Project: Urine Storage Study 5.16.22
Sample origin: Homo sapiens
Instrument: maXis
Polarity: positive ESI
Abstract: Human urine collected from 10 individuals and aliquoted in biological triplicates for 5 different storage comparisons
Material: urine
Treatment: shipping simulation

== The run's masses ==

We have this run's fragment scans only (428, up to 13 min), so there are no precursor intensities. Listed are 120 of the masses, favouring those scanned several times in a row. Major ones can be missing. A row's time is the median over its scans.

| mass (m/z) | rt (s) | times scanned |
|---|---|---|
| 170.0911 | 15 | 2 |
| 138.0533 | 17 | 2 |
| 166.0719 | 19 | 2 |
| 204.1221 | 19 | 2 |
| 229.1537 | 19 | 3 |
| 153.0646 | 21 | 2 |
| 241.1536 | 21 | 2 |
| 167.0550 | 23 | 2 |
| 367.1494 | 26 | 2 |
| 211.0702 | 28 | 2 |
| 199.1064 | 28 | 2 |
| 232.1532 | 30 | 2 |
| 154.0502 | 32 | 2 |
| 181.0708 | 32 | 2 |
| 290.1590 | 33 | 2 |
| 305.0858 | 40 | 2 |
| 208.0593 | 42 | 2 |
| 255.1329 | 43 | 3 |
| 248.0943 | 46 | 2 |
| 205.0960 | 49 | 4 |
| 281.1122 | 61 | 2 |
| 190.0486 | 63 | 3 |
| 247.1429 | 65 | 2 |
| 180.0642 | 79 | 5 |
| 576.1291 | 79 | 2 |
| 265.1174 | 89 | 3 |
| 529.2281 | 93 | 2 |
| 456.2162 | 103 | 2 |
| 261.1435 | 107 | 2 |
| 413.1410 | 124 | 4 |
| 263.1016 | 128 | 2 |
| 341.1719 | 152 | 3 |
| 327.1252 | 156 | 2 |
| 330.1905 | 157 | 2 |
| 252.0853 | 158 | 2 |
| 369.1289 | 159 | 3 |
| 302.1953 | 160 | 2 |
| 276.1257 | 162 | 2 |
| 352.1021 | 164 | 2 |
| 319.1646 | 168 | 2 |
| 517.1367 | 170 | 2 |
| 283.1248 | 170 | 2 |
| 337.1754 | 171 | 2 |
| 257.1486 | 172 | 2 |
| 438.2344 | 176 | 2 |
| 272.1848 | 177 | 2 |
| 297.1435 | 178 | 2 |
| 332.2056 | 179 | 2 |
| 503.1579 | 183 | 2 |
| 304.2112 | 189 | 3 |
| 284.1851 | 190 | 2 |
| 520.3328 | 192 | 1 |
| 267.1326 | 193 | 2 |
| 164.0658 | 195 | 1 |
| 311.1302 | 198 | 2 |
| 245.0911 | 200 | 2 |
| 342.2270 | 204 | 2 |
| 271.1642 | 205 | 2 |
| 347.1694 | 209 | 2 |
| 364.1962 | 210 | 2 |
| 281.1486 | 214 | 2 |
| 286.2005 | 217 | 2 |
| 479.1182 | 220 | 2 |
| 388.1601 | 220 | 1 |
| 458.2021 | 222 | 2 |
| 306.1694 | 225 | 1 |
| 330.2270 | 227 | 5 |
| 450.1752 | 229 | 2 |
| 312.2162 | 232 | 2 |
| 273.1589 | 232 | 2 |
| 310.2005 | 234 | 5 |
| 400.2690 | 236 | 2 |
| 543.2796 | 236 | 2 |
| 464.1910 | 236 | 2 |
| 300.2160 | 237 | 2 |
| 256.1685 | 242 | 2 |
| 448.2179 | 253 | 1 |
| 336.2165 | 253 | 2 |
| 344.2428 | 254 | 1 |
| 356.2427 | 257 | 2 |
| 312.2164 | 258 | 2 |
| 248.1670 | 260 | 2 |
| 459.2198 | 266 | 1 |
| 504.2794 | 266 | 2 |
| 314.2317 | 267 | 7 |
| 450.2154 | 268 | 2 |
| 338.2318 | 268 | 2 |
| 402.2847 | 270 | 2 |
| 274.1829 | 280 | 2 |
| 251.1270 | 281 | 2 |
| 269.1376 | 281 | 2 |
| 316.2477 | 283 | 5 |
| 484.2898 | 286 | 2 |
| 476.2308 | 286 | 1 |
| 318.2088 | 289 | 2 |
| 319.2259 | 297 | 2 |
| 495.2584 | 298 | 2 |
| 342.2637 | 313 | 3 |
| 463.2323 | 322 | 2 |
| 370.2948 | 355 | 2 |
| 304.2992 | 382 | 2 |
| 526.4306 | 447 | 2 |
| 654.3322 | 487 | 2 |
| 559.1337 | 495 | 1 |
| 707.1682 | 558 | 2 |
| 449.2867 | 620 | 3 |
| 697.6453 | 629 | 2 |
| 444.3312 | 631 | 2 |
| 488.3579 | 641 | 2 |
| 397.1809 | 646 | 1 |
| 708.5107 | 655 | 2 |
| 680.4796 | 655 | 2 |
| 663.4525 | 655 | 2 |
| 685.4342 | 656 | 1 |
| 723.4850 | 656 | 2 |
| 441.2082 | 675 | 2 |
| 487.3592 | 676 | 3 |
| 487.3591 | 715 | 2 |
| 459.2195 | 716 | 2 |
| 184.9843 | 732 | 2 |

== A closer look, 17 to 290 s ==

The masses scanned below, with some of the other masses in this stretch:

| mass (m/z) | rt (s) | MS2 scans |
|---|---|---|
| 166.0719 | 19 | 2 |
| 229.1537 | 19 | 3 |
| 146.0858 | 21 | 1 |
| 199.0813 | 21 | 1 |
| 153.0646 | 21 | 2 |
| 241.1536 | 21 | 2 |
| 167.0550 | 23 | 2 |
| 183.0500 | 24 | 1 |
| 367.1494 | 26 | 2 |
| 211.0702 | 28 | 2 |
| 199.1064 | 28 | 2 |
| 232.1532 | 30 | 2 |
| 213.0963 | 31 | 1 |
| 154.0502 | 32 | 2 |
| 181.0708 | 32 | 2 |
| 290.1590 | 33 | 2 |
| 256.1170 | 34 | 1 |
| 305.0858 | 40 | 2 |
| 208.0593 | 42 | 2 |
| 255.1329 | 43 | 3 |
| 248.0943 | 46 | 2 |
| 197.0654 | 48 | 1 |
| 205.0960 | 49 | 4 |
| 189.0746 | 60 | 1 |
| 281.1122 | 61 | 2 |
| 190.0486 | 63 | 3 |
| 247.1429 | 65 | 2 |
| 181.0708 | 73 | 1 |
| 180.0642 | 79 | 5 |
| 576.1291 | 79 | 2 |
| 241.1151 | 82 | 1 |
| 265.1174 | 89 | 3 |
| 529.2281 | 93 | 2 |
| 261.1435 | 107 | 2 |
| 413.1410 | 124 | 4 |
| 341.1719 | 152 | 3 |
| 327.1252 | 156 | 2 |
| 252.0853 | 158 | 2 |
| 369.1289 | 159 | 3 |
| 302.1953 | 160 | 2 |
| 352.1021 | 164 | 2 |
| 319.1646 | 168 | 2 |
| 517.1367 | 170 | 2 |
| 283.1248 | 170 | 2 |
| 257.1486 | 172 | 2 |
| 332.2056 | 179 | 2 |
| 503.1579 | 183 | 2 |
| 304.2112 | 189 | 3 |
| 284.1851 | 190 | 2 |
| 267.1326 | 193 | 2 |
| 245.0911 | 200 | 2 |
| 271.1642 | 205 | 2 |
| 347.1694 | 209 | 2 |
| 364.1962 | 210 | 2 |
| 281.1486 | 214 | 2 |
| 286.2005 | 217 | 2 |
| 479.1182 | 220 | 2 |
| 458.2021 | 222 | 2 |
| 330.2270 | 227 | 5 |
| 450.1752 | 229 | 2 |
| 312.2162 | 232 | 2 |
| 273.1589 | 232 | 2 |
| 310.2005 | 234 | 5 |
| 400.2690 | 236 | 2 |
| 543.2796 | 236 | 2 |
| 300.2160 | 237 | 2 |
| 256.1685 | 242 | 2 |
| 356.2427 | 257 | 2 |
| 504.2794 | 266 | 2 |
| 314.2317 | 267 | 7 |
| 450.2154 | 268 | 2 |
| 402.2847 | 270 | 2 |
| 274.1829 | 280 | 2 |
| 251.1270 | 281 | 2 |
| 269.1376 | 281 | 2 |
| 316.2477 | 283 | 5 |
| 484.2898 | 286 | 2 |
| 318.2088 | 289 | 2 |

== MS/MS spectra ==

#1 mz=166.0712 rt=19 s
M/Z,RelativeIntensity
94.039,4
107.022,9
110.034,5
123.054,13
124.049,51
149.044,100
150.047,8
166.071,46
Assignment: [M+H]+ of C6H7N5O; best candidate, uncertain: 7-MeG, Cn1cnc2nc(N)nc(O)c21. Class: Imidazopyrimidines.
Peak assignments: 94.039 = C4H4N3+ (C2H4N2O lost) | 107.022 = C5H3N2O+ (CH5N3 lost) | 110.034 = C4H4N3O+ (C2H4N2 lost) | 124.049 = C5H6N3O+ (CH2N2 lost) | 149.044 = C6H5N4O+ (NH3 lost) | 166.071 = C6H8N5O+ precursor
Structure candidates for C6H7N5O [M+H]+, most likely first: 7-MeG, Cn1cnc2nc(N)nc(O)c21 65% | 9-Methylguanine, Cn1cnc2c(O)nc(N)nc21 6% | something else 29%

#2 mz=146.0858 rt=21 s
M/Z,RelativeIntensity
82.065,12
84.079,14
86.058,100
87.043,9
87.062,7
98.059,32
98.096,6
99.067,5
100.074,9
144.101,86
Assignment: Low-mass fragments fit 98.096 C6H12N+, 84.079 C5H10N+.

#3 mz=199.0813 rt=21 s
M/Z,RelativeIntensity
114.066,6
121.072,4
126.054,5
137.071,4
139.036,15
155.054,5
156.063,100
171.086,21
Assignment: C7H11N4O3+; most likely C7H10N4O3 as [M+H]+. No structure assigned.

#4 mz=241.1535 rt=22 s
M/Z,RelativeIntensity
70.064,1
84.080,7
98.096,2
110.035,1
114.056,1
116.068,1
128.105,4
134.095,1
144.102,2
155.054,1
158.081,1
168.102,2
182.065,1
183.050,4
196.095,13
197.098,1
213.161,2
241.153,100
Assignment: Best ion formula, uncertain: C12H21N2O3+.
Peak assignments: 70.064 = C4H8N+ (C8H13NO3 lost) | 84.080 = C5H10N+ (C7H11NO3 lost) | 98.096 = C6H12N+ (C6H9NO3 lost) | 116.068 = C5H10NO2+ (C7H11NO lost) | 128.105 = C7H14NO+ (C5H7NO2 lost) | 134.095 = C9H12N+ (C3H9NO3 lost) | 196.095 = C10H14NO3+ (C2H7N lost) | 241.153 = C12H21N2O3+ precursor
Structure candidates, most likely first: N,N-dimethyl-prolyl-proline, C[N+]1(C)CCCC1C(=O)N1CCCC1C(=O)O as [M]+ 21% | CN1CCCC(C(=O)N2CCCC2C(=O)O)C1 as [M+H]+ 3% | something else 76%

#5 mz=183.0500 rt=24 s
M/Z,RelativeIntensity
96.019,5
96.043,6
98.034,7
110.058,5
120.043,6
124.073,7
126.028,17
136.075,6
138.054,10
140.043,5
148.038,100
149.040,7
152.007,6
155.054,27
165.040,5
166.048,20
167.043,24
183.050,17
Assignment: C6H7N4O3+; most likely C6H6N4O3 as [M+H]+. No structure assigned.

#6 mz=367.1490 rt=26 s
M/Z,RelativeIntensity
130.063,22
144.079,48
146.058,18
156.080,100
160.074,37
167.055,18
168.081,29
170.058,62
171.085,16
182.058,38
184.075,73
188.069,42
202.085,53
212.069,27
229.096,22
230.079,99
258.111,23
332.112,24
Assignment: Low-mass fragments fit 171.085 C6H11N4O2+, 156.080 C11H10N+, 144.079 C10H10N+.

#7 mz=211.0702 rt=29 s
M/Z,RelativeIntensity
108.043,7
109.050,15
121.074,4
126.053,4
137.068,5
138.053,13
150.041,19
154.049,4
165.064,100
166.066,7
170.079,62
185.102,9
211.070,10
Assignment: C9H11N2O4+; most likely C9H10N2O4 as [M+H]+. No structure assigned. Class: Carboxylic acids and derivatives.
Peak assignments: 108.043 = C6H6NO+ (C3H5NO3 lost) | 109.050 = C6H7NO+• | 121.074 = C7H9N2+ (C2H2O4 lost) | 126.053 = C6H8NO2+ (C3H3NO2 lost) | 138.053 = C7H8NO2+ (C2H3NO2 lost) | 150.041 = C7H6N2O2+• | 154.049 = C7H8NO3+ (C2H3NO lost) | 165.064 = C8H9N2O2+ (CH2O2 lost) | 211.070 = C9H11N2O4+ precursor
Structure candidates for C9H10N2O4 [M+H]+, most likely first: 2-[(1-methyl-6-oxopyridine-3-carbonyl)amino]acetic acid, Cn1cc(C(=O)NCC(=O)O)ccc1=O 24% | something else 76%

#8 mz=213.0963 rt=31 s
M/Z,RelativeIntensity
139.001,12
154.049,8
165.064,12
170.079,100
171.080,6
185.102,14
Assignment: Best ion formula, uncertain: C8H13N4O3+.

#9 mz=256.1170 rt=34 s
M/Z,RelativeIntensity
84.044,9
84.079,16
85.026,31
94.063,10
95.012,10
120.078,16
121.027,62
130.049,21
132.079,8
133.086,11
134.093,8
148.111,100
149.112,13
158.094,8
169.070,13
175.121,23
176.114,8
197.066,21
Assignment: [M+H]+ of C12H17NO5; best candidate, uncertain: 2-furoylcarnitine, C[N+](C)(C)CC(CC(=O)[O-])OC(=O)c1ccco1.
Peak assignments: 84.044 = C4H6NO+ (C8H12O4 lost) | 84.079 = C5H10N+ (C7H8O5 lost) | 94.063 = C6H8N+ (C6H10O5 lost) | 95.012 = C5H3O2+ (C7H15NO3 lost) | 120.078 = C8H10N+ (C4H8O5 lost) | 121.027 = C7H5O2+ (C5H13NO3 lost) | 130.049 = C5H8NO3+ (C7H10O2 lost) | 132.079 = C9H10N+ (C3H8O5 lost) | 133.086 = C9H11N+• | 148.111 = C10H14N+ (C2H4O5 lost) | 158.094 = C11H12N+ | 197.066 = C9H11NO4+•
Structure candidates for C12H17NO5 [M+H]+, most likely first: 2-furoylcarnitine, C[N+](C)(C)CC(CC(=O)[O-])OC(=O)c1ccco1 52% | something else 48%

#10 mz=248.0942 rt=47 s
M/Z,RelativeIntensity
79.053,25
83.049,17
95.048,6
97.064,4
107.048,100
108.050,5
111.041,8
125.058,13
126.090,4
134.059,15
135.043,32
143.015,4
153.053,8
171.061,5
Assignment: Best ion formula, uncertain: C10H18NO4S+.
Peak assignments: 79.053 = C6H7+ (C4H11NO4S lost) | 83.049 = C5H7O+ (C5H11NO3S lost) | 95.048 = C6H7O+ (C4H11NO3S lost) | 97.064 = C6H9O+ (C4H9NO3S lost) | 107.048 = C7H7O+ | 125.058 = C7H9O2+ (C3H9NO2S lost) | 135.043 = C8H7O2+ | 143.015 = C6H7O2S+ (C4H11NO2 lost) | 153.053 = C8H9O3+

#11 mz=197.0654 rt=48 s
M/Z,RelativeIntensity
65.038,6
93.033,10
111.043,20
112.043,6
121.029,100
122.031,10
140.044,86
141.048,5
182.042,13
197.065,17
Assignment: [M+H]+ of C7H8N4O3; best candidate, uncertain: 1,7-dimethyluric acid, Cn1c(=O)[nH]c2[nH]c(=O)n(C)c2c1=O. Class: Imidazopyrimidines.
Peak assignments: 65.038 = C5H5+ (C2H4N4O3 lost) | 140.044 = C5H6N3O2+ (C2H3NO lost) | 182.042 = C6H6N4O3+• | 197.065 = C7H9N4O3+ precursor
Structure candidates for C7H8N4O3 [M+H]+, most likely first: 1,7-dimethyluric acid, Cn1c(=O)[nH]c2[nH]c(=O)n(C)c2c1=O 63% | 1,3-dimethyluric acid, Cn1c(=O)c2[nH]c(=O)[nH]c2n(C)c1=O 4% | something else 33%

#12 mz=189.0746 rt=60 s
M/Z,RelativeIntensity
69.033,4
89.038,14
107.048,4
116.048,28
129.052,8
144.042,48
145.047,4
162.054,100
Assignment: Low-mass fragments fit 116.048 C8H6N+.

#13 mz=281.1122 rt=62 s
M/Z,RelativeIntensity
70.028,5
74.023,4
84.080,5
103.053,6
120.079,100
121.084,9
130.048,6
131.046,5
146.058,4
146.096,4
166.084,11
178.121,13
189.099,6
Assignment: [M+H]+ of C13H16N2O5; best candidate, uncertain: beta-aspartyl-phenylalanine, NC(CC(=O)NC(Cc1ccccc1)C(=O)O)C(=O)O.
Peak assignments: 70.028 = C3H4NO+ | 74.023 = C2H4NO2+ | 84.080 = C5H10N+ (C8H7NO5 lost) | 103.053 = C8H7+ (C5H10N2O5 lost) | 120.079 = C8H10N+ (C5H7NO5 lost) | 130.048 = C5H8NO3+ (C8H9NO2 lost) | 146.058 = C9H8NO+ (C4H9NO4 lost) | 146.096 = C10H12N+ (C3H5NO5 lost) | 166.084 = C9H12NO2+ (C4H5NO3 lost) | 178.121 = C11H16NO+ (C2HNO4 lost) | 189.099 = C11H13N2O+ (C2H4O4 lost)
Structure candidates for C13H16N2O5 [M+H]+, most likely first: beta-aspartyl-phenylalanine, NC(CC(=O)NC(Cc1ccccc1)C(=O)O)C(=O)O 52% | Asp-Phe, NC(CC(=O)O)C(=O)NC(Cc1ccccc1)C(=O)O 6% | something else 42%

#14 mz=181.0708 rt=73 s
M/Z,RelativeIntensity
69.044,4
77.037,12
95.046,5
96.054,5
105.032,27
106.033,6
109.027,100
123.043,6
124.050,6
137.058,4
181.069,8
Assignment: [M+H]+ of C7H8N4O2; best candidate, uncertain: Theophylline, Cn1c(=O)c2[nH]cnc2n(C)c1=O.
Peak assignments: 69.044 = C3H5N2+ (C4H4N2O2 lost) | 96.054 = C4H6N3+ (C3H3NO2 lost) | 124.050 = C5H6N3O+ (C2H3NO lost) | 181.069 = C7H9N4O2+ precursor
Structure candidates for C7H8N4O2 [M+H]+, most likely first: Theophylline, Cn1c(=O)c2[nH]cnc2n(C)c1=O 56% | Cn1c2ncnc-2c(O)n(C)c1=O 12% | something else 32%

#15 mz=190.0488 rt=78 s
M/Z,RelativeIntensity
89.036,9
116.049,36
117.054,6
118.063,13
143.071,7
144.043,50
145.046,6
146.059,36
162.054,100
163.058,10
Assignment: [M+H]+ of C10H7NO3, probably Kynurenic acid, O=C(O)c1cc(=O)c2ccccc2[nH]1. Class: Quinolines and derivatives.
Peak assignments: 116.049 = C8H6N+ (C2H2O3 lost) | 118.063 = C8H8N+ (C2O3 lost) | 144.043 = C9H6NO+ (CH2O2 lost) | 146.059 = C9H8NO+ (CO2 lost) | 162.054 = C9H8NO2+ (CO lost)
Structure candidates for C10H7NO3 [M+H]+, most likely first: Kynurenic acid, O=C(O)c1cc(=O)c2ccccc2[nH]1 76% | 8-hydroxy-2-quinolinecarboxylic acid, O=C(O)c1ccc2cccc(O)c2n1 5% | something else 19%

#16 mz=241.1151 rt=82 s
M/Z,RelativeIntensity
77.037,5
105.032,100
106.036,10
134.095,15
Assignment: Best ion formula, uncertain: C11H17N2O4+.
Peak assignments: 77.037 = C6H5+ (C5H12N2O4 lost) | 105.032 = C7H5O+ (C4H12N2O3 lost) | 134.095 = C9H12N+ (C2H5NO4 lost)

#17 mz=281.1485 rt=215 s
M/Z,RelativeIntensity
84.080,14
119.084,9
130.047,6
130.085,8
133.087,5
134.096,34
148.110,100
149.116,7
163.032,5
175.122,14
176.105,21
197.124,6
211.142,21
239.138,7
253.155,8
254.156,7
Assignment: C14H21N2O4+; most likely C14H20N2O4 as [M+H]+. No structure assigned.
Peak assignments: 84.080 = C5H10N+ (C9H11NO4 lost) | 119.084 = C9H11+ (C5H10N2O4 lost) | 130.085 = C6H12NO2+ (C8H9NO2 lost) | 134.096 = C9H12N+ (C5H9NO4 lost) | 148.110 = C10H14N+ (C4H7NO4 lost) | 175.122 = C11H15N2+ (C3H6O4 lost) | 176.105 = C11H14NO+ (C3H7NO3 lost) | 211.142 = C11H19N2O2+ (C3H2O2 lost) | 239.138 = C12H19N2O3+ (C2H2O lost)
Structure candidates for C14H20N2O4 [M+H]+, most likely first: CC(=O)NC(CCCCn1c(C)ccc1C=O)C(=O)O (in silico) 17% | something else 83%

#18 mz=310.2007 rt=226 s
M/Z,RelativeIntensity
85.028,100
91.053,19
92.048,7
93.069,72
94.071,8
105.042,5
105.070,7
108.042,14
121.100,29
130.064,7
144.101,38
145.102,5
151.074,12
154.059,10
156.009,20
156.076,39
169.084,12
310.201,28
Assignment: Tentatively the lipid CAR 10:3 (C17H27NO4, [M+H]+).
Peak assignments: 85.028 = C4H5O2+ | 91.053 = C7H7+ | 92.048 = C6H6N+ | 93.069 = C7H9+ | 105.070 = C8H9+ | 108.042 = C6H6NO+ | 121.100 = C9H13+ (C8H15NO4 lost) | 130.064 = C9H8N+ | 144.101 = C7H14NO2+ (C10H14O2 lost) | 151.074 = C9H11O2+ (C8H17NO2 lost) | 169.084 = C9H13O3+ (C8H15NO lost) | 310.201 = C17H28NO4+ precursor

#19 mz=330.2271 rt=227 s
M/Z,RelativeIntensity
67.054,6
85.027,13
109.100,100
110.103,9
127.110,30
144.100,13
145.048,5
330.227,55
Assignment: Candidate ion formulas, none certain: C17H32NO5+, score 0.62. Top candidate: [M+H]+ of C17H31NO5. Assuming C17H32NO5+: peaks explained: 145.048 C6H9O4+, 144.100 C7H14NO2+, 127.110 C8H15O+, 109.100 C8H13+, 85.027 C4H5O2+, 67.054 C5H7+.

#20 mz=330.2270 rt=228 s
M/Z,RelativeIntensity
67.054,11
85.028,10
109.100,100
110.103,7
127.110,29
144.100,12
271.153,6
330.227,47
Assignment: C17H32NO5+; most likely C17H31NO5 as [M+H]+. No structure assigned.
Peak assignments: 67.054 = C5H7+ | 85.028 = C4H5O2+ | 109.100 = C8H13+ | 127.110 = C8H15O+ | 144.100 = C7H14NO2+ (C10H18O3 lost) | 271.153 = C14H23O5+ (C3H9N lost) | 330.227 = C17H32NO5+ precursor

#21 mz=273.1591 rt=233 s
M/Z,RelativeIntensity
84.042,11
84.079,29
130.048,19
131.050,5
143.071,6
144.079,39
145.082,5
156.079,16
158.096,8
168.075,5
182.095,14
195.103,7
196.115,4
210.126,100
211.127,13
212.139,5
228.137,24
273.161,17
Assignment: Precursor loses CH3NO to 228.137, C3H9NO2 to 182.095. Candidate ion formulas, none certain: C16H21N2O2+, score 0.82. Top candidate: [M+H]+ of C16H20N2O2. Assuming C16H21N2O2+: peaks explained: 228.137 C15H18NO+, 210.126 C15H16N+, 182.095 C13H12N+, 158.096 C11H12N+, 156.079 C11H10N+, 144.079 C10H10N+, 84.079 C5H10N+.

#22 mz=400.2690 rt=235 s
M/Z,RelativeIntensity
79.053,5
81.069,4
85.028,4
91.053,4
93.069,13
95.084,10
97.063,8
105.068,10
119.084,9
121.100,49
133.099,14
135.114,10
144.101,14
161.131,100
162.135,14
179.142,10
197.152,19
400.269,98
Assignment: Candidate ion formulas, none certain: C21H38NO6+, score 0.68. Assuming C21H38NO6+: fragments: 197.152 C12H21O2+, 179.142 C12H19O+, 161.131 C12H17+, 135.114 C10H15+, 133.099 C10H13+, 121.100 C9H13+, 119.084 C9H11+, 105.068 C8H9+, 97.063 C6H9O+, 95.084 C7H11+, 93.069 C7H9+, 91.053 C7H7+, 85.028 C4H5O2+, 81.069 C6H9+, 79.053 C6H7+.

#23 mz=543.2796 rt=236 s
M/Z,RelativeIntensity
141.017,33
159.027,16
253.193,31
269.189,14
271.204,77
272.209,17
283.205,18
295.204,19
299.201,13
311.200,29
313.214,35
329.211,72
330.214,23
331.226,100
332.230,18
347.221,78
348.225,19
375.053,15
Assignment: C27H43O11+; most likely C27H42O11 as [M+H]+. No structure assigned.
Peak assignments: 141.017 = C6H5O4+ | 159.027 = C6H7O5+ | 253.193 = C19H25+ | 269.189 = C19H25O+ | 271.204 = C19H27O+ | 283.205 = C20H27O+ | 295.204 = C21H27O+ | 313.214 = C21H29O2+ | 331.226 = C21H31O3+
Structure candidates for C27H42O11 [M+H]+, most likely first: Cortolone-3-glucuronide, CC12CC(OC3OC(C(=O)O)C(O)C(O)C3O)CCC1CCC1C2C(=O)CC2(C)C1CCC2(O)C(O)CO 27% | CC12CCC(O)CC1CCC1C2C(O)CC2(C)C1CCC2(O)C(=O)COC1OC(C(=O)O)C(O)C(O)C1O 10% | CC12CCC(OC3OC(C(=O)O)C(O)C(O)C3O)CC1CCC1C2C(=O)CC2(C)C1CCC2(O)C(O)CO 9% | CC12CCC(O)CC1CCC1C2C(=O)CC2(C)C1CCC2(OC(=O)C(O)C(O)C(O)C(O)CO)C(=O)CO 5% | something else 49%

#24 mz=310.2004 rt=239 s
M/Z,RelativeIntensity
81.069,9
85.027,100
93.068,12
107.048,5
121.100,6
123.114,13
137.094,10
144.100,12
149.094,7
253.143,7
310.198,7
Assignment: Tentatively the lipid CAR 10:3 (C17H27NO4, [M+H]+).
Peak assignments: 81.069 = C6H9+ | 85.027 = C4H5O2+ | 93.068 = C7H9+ | 107.048 = C7H7O+ | 121.100 = C9H13+ (C8H15NO4 lost) | 123.114 = C9H15+ (C8H13NO4 lost) | 137.094 = C9H13O+ (C8H15NO3 lost) | 144.100 = C7H14NO2+ (C10H14O2 lost) | 149.094 = C10H13O+ (C7H15NO3 lost) | 253.143 = C14H21O4+ (C3H7N lost) | 310.198 = C17H28NO4+ precursor

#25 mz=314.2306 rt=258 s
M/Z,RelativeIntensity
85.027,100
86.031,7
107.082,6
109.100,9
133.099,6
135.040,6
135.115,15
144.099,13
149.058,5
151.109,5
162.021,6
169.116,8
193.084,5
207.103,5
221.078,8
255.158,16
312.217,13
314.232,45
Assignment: Composition C17H32NO4+; not identified further. A better scan would help confirm this.
Peak assignments: 85.027 = C4H5O2+ | 109.100 = C8H13+ | 133.099 = C10H13+ | 135.115 = C10H15+ (C7H17NO4 lost) | 149.058 = C9H9O2+ | 151.109 = C10H15O+ (C7H17NO3 lost) | 255.158 = C14H23O4+ (C3H9N lost) | 314.232 = C17H32NO4+ precursor

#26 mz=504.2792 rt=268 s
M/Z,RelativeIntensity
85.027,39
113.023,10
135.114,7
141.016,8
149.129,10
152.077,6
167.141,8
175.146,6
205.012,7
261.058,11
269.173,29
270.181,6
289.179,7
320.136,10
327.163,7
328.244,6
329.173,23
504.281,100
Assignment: Precursor loses C6H8O6 to 328.244. Low-mass fragments fit 113.023 C5H5O3+, 85.027 C4H5O2+.

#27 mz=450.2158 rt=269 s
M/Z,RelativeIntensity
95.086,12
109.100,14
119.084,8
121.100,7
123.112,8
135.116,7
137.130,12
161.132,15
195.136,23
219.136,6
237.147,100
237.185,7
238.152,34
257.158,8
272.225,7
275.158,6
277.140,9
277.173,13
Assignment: Low-mass fragments fit 135.116 C10H15+, 121.100 C9H13+, 119.084 C9H11+, 109.100 C8H13+.

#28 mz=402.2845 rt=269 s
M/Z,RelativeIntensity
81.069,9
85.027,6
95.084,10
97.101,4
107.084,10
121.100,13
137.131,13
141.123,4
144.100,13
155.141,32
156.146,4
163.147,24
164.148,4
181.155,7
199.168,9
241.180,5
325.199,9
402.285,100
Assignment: Low-mass fragments fit 163.147 C12H19+, 137.131 C10H17+, 121.100 C9H13+, 107.084 C8H11+, 95.084 C7H11+, 85.027 C4H5O2+, 81.069 C6H9+.

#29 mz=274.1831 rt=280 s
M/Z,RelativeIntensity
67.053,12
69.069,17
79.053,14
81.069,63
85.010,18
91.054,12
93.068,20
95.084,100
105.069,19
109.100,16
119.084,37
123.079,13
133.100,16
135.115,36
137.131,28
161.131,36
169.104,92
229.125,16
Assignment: Best ion formula, uncertain: C14H28NO2S+.
Peak assignments: 67.053 = C5H7+ | 69.069 = C5H9+ | 79.053 = C6H7+ | 81.069 = C6H9+ (C8H19NO2S lost) | 85.010 = C4H5S+ (C10H23NO2 lost) | 91.054 = C7H7+ | 93.068 = C7H9+ | 95.084 = C7H11+ (C7H17NO2S lost) | 105.069 = C8H9+ | 109.100 = C8H13+ (C6H15NO2S lost) | 119.084 = C9H11+ | 123.079 = C8H11O+ | 133.100 = C10H13+ | 135.115 = C10H15+ | 137.131 = C10H17+ (C4H11NO2S lost) | 161.131 = C12H17+ | 169.104 = C10H17S+ (C4H11NO2 lost)

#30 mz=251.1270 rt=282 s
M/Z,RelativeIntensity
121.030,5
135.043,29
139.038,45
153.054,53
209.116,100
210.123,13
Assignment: C14H19O4+; most likely C14H18O4 as [M+H]+. No structure assigned.
Peak assignments: 135.043 = C8H7O2+ (C6H12O2 lost) | 139.038 = C7H7O3+ (C7H12O lost) | 153.054 = C8H9O3+ (C6H10O lost) | 209.116 = C12H17O3+ (C2H2O lost) | 210.123 = C12H18O3+•

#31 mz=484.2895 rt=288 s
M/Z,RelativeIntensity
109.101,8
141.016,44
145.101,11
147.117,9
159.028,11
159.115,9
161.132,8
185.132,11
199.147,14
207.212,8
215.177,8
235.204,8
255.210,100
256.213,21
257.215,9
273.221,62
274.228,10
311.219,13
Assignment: Low-mass fragments fit 159.115 C12H15+, 145.101 C11H13+, 109.101 C8H13+.

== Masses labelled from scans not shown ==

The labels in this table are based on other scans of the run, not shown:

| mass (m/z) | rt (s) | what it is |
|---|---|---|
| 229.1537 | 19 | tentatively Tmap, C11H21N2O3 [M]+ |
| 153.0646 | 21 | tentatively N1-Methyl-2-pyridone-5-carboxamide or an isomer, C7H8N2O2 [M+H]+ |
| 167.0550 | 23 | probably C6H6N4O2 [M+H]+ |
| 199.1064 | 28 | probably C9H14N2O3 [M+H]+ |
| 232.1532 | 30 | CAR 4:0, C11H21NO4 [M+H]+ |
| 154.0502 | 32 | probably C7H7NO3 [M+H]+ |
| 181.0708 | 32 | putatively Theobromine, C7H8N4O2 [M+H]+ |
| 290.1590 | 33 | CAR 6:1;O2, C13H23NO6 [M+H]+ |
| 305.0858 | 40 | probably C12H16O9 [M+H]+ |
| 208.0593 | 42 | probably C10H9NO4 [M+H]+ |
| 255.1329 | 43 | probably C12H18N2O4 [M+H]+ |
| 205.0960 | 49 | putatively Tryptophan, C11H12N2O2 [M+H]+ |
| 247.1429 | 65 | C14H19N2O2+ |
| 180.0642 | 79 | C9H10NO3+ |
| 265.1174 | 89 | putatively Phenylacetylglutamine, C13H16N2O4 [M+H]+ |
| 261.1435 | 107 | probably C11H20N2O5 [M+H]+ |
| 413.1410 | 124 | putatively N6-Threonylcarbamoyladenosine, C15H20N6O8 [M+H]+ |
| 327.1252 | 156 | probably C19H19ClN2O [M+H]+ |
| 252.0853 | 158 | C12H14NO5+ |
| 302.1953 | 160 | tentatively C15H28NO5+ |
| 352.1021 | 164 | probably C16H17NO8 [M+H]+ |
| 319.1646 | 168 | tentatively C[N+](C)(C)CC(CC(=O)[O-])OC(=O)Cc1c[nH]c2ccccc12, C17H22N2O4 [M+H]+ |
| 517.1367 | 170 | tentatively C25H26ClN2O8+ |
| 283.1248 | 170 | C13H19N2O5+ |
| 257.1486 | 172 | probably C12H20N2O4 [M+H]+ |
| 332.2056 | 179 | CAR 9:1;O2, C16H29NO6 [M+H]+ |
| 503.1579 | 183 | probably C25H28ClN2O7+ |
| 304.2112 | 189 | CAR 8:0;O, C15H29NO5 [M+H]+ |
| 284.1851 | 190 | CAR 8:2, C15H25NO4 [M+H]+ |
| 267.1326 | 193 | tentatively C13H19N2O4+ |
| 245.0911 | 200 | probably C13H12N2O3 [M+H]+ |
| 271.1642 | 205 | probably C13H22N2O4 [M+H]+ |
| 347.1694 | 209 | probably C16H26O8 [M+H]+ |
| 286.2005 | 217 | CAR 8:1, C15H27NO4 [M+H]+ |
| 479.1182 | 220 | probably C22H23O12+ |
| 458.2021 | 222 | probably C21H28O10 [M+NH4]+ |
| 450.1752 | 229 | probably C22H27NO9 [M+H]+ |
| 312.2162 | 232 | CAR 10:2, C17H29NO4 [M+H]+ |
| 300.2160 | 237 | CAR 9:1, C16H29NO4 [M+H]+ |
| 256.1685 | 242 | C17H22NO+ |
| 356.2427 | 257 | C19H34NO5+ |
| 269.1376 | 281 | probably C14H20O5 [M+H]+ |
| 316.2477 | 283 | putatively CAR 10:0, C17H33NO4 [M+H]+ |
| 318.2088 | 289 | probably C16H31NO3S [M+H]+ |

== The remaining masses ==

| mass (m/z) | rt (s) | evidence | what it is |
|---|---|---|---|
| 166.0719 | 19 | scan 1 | tentatively 7-MeG, C6H7N5O [M+H]+ |
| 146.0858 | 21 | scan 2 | no label |
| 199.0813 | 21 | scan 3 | probably C7H10N4O3 [M+H]+ |
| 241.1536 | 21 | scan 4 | tentatively C12H21N2O3+ |
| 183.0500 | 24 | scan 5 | probably C6H6N4O3 [M+H]+ |
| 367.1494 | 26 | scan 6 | no label |
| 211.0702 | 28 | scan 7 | probably C9H10N2O4 [M+H]+ |
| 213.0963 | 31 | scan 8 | tentatively C8H13N4O3+ |
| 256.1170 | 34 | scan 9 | tentatively 2-furoylcarnitine, C12H17NO5 [M+H]+ |
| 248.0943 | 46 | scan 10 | tentatively C10H18NO4S+ |
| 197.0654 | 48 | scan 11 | tentatively 1,7-dimethyluric acid, C7H8N4O3 [M+H]+ |
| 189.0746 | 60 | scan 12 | no label |
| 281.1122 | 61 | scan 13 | tentatively beta-aspartyl-phenylalanine, C13H16N2O5 [M+H]+ |
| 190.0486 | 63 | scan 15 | likely Kynurenic acid, C10H7NO3 [M+H]+ |
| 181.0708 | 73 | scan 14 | tentatively Theophylline, C7H8N4O2 [M+H]+ |
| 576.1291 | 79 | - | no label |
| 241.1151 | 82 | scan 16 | tentatively C11H17N2O4+ |
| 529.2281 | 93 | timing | probably [2M+H]+ of the molecule that gives 265.1174 (putatively Phenylacetylglutamine) |
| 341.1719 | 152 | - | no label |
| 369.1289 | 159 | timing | probably [M+NH4]+ of the molecule that gives 352.1021 (C16H17NO8) |
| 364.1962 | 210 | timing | probably [M+NH4]+ of the molecule that gives 347.1694 (C16H26O8) |
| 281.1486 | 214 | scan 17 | probably C14H20N2O4 [M+H]+ |
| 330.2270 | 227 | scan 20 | probably C17H31NO5 [M+H]+ |
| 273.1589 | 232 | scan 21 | no label |
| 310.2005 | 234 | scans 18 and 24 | tentatively CAR 10:3, C17H27NO4 [M+H]+ |
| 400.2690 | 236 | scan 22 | no label |
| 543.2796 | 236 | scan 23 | probably C27H42O11 [M+H]+ |
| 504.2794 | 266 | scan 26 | no label |
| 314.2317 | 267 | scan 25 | probably C17H32NO4+ |
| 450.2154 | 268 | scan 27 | no label |
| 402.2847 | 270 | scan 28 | no label |
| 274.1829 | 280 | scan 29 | tentatively C14H28NO2S+ |
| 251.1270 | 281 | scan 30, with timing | probably [M+H-H2O]+ of the molecule that gives 269.1376 (C14H20O5) |
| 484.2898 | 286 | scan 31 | no label |

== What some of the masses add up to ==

- At 89 s, 2 masses probably come from one molecule, putatively Phenylacetylglutamine (C13H16N2O4): 265.1174 [M+H]+ and 529.2281 [2M+H]+.
- At 164 s, 2 masses probably come from one molecule, C16H17NO8: 352.1021 [M+H]+ and 369.1289 [M+NH4]+.
- At 209 s, 2 masses probably come from one molecule, C16H26O8: 347.1694 [M+H]+ and 364.1962 [M+NH4]+.
- At 281 s, 2 masses probably come from one molecule, C14H20O5: 269.1376 [M+H]+ and 251.1270 [M+H-H2O]+.